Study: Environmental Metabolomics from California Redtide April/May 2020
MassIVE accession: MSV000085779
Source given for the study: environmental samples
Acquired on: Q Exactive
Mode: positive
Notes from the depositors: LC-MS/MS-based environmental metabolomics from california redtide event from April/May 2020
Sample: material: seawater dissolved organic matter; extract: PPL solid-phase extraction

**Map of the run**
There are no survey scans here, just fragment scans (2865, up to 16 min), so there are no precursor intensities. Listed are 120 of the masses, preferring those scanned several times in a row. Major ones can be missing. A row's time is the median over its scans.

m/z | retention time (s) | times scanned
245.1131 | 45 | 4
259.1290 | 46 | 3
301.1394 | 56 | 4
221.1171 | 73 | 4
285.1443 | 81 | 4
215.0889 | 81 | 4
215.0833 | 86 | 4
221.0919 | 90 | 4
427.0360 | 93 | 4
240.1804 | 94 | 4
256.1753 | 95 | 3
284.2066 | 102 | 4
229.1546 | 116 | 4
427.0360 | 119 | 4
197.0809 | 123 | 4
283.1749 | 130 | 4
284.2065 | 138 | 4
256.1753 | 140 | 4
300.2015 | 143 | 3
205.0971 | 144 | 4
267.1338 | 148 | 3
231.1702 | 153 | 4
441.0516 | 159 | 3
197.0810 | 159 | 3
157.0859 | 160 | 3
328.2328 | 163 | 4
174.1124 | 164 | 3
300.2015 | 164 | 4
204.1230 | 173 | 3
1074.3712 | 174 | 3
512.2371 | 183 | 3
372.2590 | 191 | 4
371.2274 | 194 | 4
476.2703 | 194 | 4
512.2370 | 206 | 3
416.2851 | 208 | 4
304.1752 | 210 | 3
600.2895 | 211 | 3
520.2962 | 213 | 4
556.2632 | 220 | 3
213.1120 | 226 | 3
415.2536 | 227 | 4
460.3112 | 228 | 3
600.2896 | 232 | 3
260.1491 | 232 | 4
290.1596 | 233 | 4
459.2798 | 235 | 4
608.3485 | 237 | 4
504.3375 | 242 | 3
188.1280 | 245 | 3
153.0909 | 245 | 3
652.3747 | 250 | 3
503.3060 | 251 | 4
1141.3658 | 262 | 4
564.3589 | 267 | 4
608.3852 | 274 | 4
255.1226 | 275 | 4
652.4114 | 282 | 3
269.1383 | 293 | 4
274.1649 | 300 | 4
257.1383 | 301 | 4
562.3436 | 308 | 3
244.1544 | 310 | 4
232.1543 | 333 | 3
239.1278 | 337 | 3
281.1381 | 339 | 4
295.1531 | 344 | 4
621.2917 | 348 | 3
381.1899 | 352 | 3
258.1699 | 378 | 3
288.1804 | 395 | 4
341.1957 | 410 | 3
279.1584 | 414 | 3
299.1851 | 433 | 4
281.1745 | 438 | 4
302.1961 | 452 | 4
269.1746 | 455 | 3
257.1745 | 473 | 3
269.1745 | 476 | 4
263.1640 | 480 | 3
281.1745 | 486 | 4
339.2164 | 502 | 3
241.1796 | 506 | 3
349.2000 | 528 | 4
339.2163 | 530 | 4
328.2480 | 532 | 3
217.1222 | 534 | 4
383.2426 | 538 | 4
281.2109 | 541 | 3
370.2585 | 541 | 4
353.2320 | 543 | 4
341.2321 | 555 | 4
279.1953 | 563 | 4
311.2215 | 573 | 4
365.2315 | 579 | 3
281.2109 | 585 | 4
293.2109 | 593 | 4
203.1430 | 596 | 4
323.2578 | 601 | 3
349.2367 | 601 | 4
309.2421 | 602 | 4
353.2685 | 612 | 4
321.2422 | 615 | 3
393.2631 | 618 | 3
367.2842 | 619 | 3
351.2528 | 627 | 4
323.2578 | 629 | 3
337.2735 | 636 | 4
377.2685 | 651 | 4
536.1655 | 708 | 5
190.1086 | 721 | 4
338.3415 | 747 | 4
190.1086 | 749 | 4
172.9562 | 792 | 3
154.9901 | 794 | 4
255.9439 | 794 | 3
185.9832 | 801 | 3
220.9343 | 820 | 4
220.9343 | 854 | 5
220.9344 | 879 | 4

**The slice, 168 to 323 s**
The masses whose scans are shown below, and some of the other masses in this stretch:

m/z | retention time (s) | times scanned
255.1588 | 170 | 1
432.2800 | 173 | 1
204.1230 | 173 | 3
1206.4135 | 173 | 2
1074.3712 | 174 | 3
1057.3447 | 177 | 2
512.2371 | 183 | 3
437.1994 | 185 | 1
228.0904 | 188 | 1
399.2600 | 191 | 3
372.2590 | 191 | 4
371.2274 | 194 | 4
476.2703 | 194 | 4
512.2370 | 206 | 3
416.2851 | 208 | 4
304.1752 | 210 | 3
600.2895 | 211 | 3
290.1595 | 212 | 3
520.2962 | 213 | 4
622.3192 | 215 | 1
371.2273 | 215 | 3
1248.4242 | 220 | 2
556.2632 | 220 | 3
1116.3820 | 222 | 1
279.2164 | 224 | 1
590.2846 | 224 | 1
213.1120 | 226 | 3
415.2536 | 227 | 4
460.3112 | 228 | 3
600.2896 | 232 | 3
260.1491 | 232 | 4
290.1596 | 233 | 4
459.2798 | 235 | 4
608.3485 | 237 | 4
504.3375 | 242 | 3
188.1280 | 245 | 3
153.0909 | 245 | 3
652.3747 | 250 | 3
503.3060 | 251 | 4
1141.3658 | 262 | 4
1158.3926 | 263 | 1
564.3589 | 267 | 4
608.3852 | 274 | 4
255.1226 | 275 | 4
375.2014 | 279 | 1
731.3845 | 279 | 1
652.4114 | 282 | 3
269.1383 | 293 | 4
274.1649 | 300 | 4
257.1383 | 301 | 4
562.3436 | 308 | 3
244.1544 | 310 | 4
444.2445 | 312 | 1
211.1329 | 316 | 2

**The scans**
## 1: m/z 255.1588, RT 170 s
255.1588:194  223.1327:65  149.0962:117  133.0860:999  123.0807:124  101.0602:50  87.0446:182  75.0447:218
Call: Tentative composition C14H23O4+. (p = 0.82).
Fragment ions: 255.1588: precursor | 223.1327: C13H19O3+ | 101.0602: C5H9O2+ | 87.0446: C4H7O2+ | 75.0447: C3H7O2+

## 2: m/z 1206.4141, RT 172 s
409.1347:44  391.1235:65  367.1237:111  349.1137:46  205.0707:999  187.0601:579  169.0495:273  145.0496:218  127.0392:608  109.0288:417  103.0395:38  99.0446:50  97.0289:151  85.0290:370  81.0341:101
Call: By mass alone: 127.0392 C6H7O3+, 109.0288 C6H5O2+, 97.0289 C5H5O2+, 85.0290 C4H5O2+, 81.0341 C5H5O+. Formula: undetermined. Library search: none.

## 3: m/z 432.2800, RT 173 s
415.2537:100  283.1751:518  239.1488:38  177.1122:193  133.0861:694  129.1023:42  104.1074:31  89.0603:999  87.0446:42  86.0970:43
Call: Tentatively Nonaethylene glycol, OCCOCCOCCOCCOCCOCCOCCOCCOCCO (C18H38O10, [M+NH4]+). (p = 0.55). Class: Organooxygen compounds.
Structure candidates for C18H38O10 [M+NH4]+, most likely first: Nonaethylene glycol, OCCOCCOCCOCCOCCOCCOCCOCCOCCO: 55% | other: 45%
Fragment ions: 283.1751: C12H27O7+ | 177.1122: C8H17O4+ | 89.0603: C4H9O2+ | 87.0446: C4H7O2+

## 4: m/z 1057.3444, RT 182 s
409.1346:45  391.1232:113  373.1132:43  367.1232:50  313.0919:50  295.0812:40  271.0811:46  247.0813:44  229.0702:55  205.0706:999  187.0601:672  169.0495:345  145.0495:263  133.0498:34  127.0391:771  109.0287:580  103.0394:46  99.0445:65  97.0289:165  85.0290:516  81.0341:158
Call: By mass alone: 127.0391 C6H7O3+, 109.0287 C6H5O2+, 99.0445 C5H7O2+, 97.0289 C5H5O2+, 85.0290 C4H5O2+, 81.0341 C5H5O+. Formula: undetermined. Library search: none.

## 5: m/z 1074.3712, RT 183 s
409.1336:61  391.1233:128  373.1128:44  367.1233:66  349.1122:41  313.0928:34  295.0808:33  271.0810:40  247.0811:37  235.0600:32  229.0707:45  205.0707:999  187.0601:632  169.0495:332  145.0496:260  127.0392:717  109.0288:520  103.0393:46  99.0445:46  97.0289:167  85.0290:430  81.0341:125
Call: By mass alone: 127.0392 C6H7O3+, 109.0288 C6H5O2+, 97.0289 C5H5O2+, 85.0290 C4H5O2+, 81.0341 C5H5O+. Formula: undetermined. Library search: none.

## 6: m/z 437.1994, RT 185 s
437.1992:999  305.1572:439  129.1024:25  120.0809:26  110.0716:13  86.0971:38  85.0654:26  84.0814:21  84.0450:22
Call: Precursor loses C5H8O4 to 305.1572. By mass alone: 129.1024 C6H13N2O+, 120.0809 C8H10N+, 86.0971 C5H12N+, 85.0654 C5H9O+. Formula: undetermined. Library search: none.

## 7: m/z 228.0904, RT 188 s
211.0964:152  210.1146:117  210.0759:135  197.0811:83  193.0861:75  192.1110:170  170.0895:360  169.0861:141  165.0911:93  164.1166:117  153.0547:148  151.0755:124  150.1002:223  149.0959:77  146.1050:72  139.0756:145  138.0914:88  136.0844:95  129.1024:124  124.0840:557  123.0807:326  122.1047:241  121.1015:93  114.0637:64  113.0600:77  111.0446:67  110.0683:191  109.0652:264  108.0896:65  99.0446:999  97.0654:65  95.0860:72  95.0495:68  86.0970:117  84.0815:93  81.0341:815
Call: By mass alone: 138.0914 C8H12NO+, 109.0652 C7H9O+, 97.0654 C6H9O+, 95.0860 C7H11+, 95.0495 C6H7O+, 86.0970 C5H12N+, 84.0815 C5H10N+, 81.0341 C5H5O+. Formula: undetermined. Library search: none.

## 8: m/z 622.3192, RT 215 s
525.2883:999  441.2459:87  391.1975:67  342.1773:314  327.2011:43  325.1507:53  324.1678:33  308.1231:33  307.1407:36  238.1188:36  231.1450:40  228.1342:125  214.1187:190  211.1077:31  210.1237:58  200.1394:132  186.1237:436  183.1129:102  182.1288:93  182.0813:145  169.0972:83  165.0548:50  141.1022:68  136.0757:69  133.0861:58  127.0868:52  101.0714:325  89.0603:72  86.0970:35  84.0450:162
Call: By mass alone: 169.0972 C8H13N2O2+, 141.1022 C7H13N2O+, 136.0757 C8H10NO+, 127.0868 C6H11N2O+, 101.0714 C4H9N2O+, 89.0603 C4H9O2+, 84.0450 C4H6NO+. Possible markers: 84.0450 (glutamate or glutamine fragment). Formula: undetermined. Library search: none.

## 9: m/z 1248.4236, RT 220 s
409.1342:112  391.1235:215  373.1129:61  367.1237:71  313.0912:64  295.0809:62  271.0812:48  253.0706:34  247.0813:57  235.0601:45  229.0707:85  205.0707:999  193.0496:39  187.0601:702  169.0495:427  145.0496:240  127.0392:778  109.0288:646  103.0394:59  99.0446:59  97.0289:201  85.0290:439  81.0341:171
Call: By mass alone: 127.0392 C6H7O3+, 109.0288 C6H5O2+, 103.0394 C4H7O3+, 99.0446 C5H7O2+, 97.0289 C5H5O2+, 85.0290 C4H5O2+, 81.0341 C5H5O+. Formula: undetermined. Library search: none.

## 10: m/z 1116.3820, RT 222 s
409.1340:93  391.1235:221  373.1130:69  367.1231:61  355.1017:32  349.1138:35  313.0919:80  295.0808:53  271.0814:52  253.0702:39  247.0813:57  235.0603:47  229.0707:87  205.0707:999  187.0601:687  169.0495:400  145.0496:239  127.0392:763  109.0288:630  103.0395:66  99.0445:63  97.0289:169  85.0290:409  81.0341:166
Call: By mass alone: 127.0392 C6H7O3+, 109.0288 C6H5O2+, 103.0395 C4H7O3+, 99.0445 C5H7O2+, 97.0289 C5H5O2+, 85.0290 C4H5O2+, 81.0341 C5H5O+. Formula: undetermined. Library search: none.

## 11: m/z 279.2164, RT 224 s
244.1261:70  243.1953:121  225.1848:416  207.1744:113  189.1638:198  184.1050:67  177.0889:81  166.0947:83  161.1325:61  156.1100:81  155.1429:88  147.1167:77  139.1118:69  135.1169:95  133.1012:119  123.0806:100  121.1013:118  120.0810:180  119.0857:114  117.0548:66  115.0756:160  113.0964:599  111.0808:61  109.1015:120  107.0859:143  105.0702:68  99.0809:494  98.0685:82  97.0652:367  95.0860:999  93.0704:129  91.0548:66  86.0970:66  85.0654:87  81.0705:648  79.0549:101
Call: Precursor loses 2 H2O to 243.1953, 3 H2O to 225.1848. Ranked ion formulas (unconfirmed): C14H31O5+ 0.71. Top candidate: [M+H]+ of C14H30O5. Under C14H31O5+: fragments: 243.1953 C14H27O3+, 225.1848 C14H25O2+, 207.1744 C14H23O+, 189.1638 C14H21+, 161.1325 C12H17+, 139.1118 C9H15O+, 119.0857 C9H11+, 117.0548 C5H9O3+, 115.0756 C6H11O2+, 113.0964 C7H13O+, 111.0808 C7H11O+, 109.1015 C8H13+, 107.0859 C8H11+, 105.0702 C8H9+, 99.0809 C6H11O+, 97.0652 C6H9O+, 95.0860 C7H11+, 93.0704 C7H9+, 91.0548 C7H7+, 85.0654 C5H9O+, 81.0705 C6H9+, 79.0549 C6H7+. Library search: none.

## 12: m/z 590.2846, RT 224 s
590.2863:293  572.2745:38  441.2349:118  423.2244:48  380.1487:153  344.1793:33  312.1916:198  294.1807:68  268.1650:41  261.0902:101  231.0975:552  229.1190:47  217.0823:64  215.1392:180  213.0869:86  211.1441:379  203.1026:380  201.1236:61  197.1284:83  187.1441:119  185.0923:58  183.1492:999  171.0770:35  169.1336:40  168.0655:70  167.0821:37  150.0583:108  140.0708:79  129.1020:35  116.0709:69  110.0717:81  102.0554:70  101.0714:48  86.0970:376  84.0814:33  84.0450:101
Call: By mass alone: 140.0708 C7H10NO2+, 116.0709 C5H10NO2+, 110.0717 C5H8N3+, 102.0554 C4H8NO2+, 86.0970 C5H12N+, 84.0450 C4H6NO+. Possible markers: 86.0970 (leucine or isoleucine immonium). Formula: undetermined. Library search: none.

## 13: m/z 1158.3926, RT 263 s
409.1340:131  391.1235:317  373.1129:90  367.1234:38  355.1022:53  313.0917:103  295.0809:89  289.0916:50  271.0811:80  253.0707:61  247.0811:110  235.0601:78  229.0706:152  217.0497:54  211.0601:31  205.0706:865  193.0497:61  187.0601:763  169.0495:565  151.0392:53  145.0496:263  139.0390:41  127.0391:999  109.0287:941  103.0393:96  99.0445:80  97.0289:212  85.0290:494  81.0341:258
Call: By mass alone: 151.0392 C8H7O3+, 127.0391 C6H7O3+, 109.0287 C6H5O2+, 103.0393 C4H7O3+, 99.0445 C5H7O2+, 97.0289 C5H5O2+, 85.0290 C4H5O2+, 81.0341 C5H5O+. Formula: undetermined. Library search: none.

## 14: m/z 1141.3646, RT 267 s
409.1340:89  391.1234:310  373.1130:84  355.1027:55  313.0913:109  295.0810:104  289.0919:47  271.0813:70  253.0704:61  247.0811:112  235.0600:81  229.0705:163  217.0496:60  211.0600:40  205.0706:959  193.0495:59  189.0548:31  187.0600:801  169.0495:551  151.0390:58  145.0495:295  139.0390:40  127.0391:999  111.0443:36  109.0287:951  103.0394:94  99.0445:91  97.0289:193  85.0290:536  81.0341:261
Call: By mass alone: 151.0390 C8H7O3+, 127.0391 C6H7O3+, 109.0287 C6H5O2+, 103.0394 C4H7O3+, 99.0445 C5H7O2+, 97.0289 C5H5O2+, 85.0290 C4H5O2+, 81.0341 C5H5O+. Formula: undetermined. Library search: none.

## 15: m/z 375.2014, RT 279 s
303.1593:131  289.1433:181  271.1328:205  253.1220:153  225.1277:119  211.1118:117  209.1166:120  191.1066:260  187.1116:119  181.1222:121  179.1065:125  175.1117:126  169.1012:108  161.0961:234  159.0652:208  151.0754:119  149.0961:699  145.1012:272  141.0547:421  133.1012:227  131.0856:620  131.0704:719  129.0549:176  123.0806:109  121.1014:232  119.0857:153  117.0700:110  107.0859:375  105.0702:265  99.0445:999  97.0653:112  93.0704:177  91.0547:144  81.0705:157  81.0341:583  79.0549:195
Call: C18H31O8+; most likely C18H30O8 as [M+H]+. No structure assigned. (p = 0.82).
Fragment ions: 303.1593: C18H23O4+ | 271.1328: C17H19O3+ | 225.1277: C16H17O+ | 211.1118: C15H15O+ | 191.1066: C12H15O2+ | 187.1116: C13H15O+ | 181.1222: C11H17O2+ | 179.1065: C11H15O2+ | 175.1117: C12H15O+ | 169.1012: C13H13+ | 161.0961: C11H13O+ | 159.0652: C7H11O4+ | 151.0754: C9H11O2+ | 145.1012: C11H13+ | 141.0547: C7H9O3+ | 131.0856: C10H11+ | 131.0704: C6H11O3+ | 129.0549: C6H9O3+ | 119.0857: C9H11+ | 117.0700: C9H9+ | 107.0859: C8H11+ | 105.0702: C8H9+ | 99.0445: C5H7O2+ | 97.0653: C6H9O+ | 93.0704: C7H9+ | 91.0547: C7H7+ | 81.0705: C6H9+ | 81.0341: C5H5O+ | 79.0549: C6H7+

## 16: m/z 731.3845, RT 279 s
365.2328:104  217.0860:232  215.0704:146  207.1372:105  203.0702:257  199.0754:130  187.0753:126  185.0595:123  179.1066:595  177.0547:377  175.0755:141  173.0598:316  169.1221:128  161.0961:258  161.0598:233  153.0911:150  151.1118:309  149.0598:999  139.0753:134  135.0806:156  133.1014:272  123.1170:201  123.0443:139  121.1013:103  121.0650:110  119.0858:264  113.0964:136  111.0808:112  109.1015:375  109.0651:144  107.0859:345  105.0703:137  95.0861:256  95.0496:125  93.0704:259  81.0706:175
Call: By mass alone: 151.1118 C10H15O+, 123.0443 C7H7O2+, 121.0650 C8H9O+, 119.0858 C9H11+, 113.0964 C7H13O+, 111.0808 C7H11O+, 109.1015 C8H13+, 109.0651 C7H9O+, 107.0859 C8H11+, 105.0703 C8H9+, 95.0861 C7H11+, 95.0496 C6H7O+, 93.0704 C7H9+, 81.0706 C6H9+. Formula: undetermined. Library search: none.

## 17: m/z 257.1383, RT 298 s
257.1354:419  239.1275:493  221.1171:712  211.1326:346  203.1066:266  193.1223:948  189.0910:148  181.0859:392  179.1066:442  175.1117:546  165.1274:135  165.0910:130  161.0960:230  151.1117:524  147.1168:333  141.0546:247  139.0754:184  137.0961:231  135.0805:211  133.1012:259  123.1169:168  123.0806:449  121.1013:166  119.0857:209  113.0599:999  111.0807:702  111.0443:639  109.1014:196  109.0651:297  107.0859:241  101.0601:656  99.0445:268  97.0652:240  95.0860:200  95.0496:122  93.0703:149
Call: C13H21O5+; most likely C13H20O5 as [M+H]+. No structure assigned. (p = 0.85).
Structure candidates for C13H20O5 [M+H]+, most likely first: CC1CC(C)(C2OC(=O)C(C)C(O)C2C)OC1=O: 10% | other: 90%
Fragment ions: 221.1171: C13H17O3+ | 211.1326: C12H19O3+ | 203.1066: C13H15O2+ | 193.1223: C12H17O2+ | 189.0910: C12H13O2+ | 181.0859: C10H13O3+ | 179.1066: C11H15O2+ | 175.1117: C12H15O+ | 165.1274: C11H17O+ | 165.0910: C10H13O2+ | 161.0960: C11H13O+ | 151.1117: C10H15O+ | 141.0546: C7H9O3+ | 139.0754: C8H11O2+ | 119.0857: C9H11+ | 113.0599: C6H9O2+ | 111.0807: C7H11O+ | 111.0443: C6H7O2+ | 109.1014: C8H13+ | 109.0651: C7H9O+ | 107.0859: C8H11+ | 101.0601: C5H9O2+ | 99.0445: C5H7O2+ | 97.0652: C6H9O+ | 95.0860: C7H11+ | 95.0496: C6H7O+ | 93.0703: C7H9+

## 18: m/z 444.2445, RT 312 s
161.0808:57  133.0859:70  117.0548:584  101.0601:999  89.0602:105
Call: Tentatively COC(=O)COCCOCCOCCOCCOCCOCCOCC(=O)OC (C18H34O11, [M+NH4]+). (p = 0.63). Class: Carboxylic acids and derivatives.
Structure candidates for C18H34O11 [M+NH4]+, most likely first: COC(=O)COCCOCCOCCOCCOCCOCCOCC(=O)OC: 63% | O=C(O)CCOCCOCCOCCOCCOCCOCCOCCC(=O)O: 9% | other: 28%
Fragment ions: 161.0808: C7H13O4+ | 117.0548: C5H9O3+ | 101.0601: C5H9O2+ | 89.0602: C4H9O2+

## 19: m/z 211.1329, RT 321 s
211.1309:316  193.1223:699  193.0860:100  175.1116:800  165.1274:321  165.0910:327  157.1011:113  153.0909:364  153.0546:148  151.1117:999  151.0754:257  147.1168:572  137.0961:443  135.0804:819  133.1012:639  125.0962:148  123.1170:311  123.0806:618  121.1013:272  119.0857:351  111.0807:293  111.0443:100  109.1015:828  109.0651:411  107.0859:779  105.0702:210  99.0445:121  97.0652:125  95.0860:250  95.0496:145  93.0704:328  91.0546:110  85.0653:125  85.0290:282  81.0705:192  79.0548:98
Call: C12H19O3+; most likely C12H18O3 as [M+H]+. No structure assigned. (p = 0.74).
Fragment ions: 193.1223: C12H17O2+ | 175.1116: C12H15O+ | 165.1274: C11H17O+ | 165.0910: C10H13O2+ | 157.1011: C12H13+ | 153.0909: C9H13O2+ | 153.0546: C8H9O3+ | 151.1117: C10H15O+ | 151.0754: C9H11O2+ | 125.0962: C8H13O+ | 119.0857: C9H11+ | 111.0807: C7H11O+ | 111.0443: C6H7O2+ | 109.1015: C8H13+ | 109.0651: C7H9O+ | 107.0859: C8H11+ | 105.0702: C8H9+ | 99.0445: C5H7O2+ | 97.0652: C6H9O+ | 95.0860: C7H11+ | 95.0496: C6H7O+ | 93.0704: C7H9+ | 91.0546: C7H7+ | 85.0653: C5H9O+ | 85.0290: C4H5O2+ | 81.0705: C6H9+ | 79.0548: C6H7+

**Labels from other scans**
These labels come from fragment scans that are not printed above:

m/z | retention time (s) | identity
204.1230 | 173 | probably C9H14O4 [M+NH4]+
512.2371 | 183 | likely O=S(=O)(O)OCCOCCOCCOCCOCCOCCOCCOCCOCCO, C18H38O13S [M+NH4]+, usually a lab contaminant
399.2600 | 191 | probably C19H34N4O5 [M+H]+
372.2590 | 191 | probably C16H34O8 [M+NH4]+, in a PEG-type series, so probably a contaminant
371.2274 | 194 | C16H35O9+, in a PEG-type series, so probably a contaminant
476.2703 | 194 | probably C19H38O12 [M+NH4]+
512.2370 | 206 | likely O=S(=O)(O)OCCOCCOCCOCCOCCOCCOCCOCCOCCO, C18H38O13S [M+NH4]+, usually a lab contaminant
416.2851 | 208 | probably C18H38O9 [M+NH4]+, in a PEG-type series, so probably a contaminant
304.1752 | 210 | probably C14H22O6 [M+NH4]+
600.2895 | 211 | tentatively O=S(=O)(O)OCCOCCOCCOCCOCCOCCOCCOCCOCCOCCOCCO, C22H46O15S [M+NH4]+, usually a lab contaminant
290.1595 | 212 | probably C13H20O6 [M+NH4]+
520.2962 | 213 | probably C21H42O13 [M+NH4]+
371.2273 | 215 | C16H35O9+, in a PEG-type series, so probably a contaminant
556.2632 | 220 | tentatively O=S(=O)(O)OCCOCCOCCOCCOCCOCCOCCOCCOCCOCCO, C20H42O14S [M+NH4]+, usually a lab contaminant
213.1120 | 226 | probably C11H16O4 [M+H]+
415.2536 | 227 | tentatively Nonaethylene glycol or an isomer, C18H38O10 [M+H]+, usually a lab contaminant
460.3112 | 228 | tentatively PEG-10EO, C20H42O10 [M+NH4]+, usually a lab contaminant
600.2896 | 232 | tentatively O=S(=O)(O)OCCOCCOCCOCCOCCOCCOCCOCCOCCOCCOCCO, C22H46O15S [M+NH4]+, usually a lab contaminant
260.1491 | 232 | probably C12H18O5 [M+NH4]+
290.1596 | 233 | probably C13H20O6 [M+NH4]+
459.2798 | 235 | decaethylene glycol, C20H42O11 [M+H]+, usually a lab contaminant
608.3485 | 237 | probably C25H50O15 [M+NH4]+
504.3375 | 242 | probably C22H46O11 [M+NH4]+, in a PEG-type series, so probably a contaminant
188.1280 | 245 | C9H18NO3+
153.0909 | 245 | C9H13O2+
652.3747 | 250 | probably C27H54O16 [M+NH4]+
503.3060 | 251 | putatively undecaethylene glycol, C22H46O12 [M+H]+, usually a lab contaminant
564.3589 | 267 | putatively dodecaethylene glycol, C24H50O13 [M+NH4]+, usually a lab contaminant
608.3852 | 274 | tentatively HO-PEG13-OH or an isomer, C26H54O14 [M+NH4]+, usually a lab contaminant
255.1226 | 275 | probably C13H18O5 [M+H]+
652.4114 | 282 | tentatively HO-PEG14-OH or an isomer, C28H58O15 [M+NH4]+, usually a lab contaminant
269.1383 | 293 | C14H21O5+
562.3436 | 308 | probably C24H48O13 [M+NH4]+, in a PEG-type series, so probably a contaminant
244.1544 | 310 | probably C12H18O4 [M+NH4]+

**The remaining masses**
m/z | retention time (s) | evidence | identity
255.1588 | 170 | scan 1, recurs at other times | tentatively C14H23O4+ (perhaps background, or a peak's tail)
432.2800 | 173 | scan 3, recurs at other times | tentatively Nonaethylene glycol, C18H38O10 [M+NH4]+, usually a lab contaminant (perhaps background, or a peak's tail)
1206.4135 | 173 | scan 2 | no label
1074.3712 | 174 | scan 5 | no label
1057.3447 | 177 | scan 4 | no label
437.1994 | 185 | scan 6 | no label
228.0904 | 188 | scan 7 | no label
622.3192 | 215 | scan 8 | no label
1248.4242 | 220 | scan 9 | no label
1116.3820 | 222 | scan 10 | no label
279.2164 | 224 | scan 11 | no label
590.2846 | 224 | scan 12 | no label
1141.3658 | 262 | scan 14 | no label
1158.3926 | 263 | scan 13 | no label
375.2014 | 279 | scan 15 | probably C18H30O8 [M+H]+
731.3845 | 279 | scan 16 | no label
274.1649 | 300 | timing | probably [M+NH4]+ of the molecule that gives 257.1383 (C13H20O5)
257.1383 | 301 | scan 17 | probably C13H20O5 [M+H]+
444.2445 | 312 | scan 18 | tentatively COC(=O)COCCOCCOCCOCCOCCOCCOCC(=O)OC, C18H34O11 [M+NH4]+, usually a lab contaminant
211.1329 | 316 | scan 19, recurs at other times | probably C12H18O3 [M+H]+ (perhaps background, or a peak's tail)

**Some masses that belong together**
- At 301 s, 2 masses probably come from one molecule, C13H20O5: 257.1383 [M+H]+ and 274.1649 [M+NH4]+.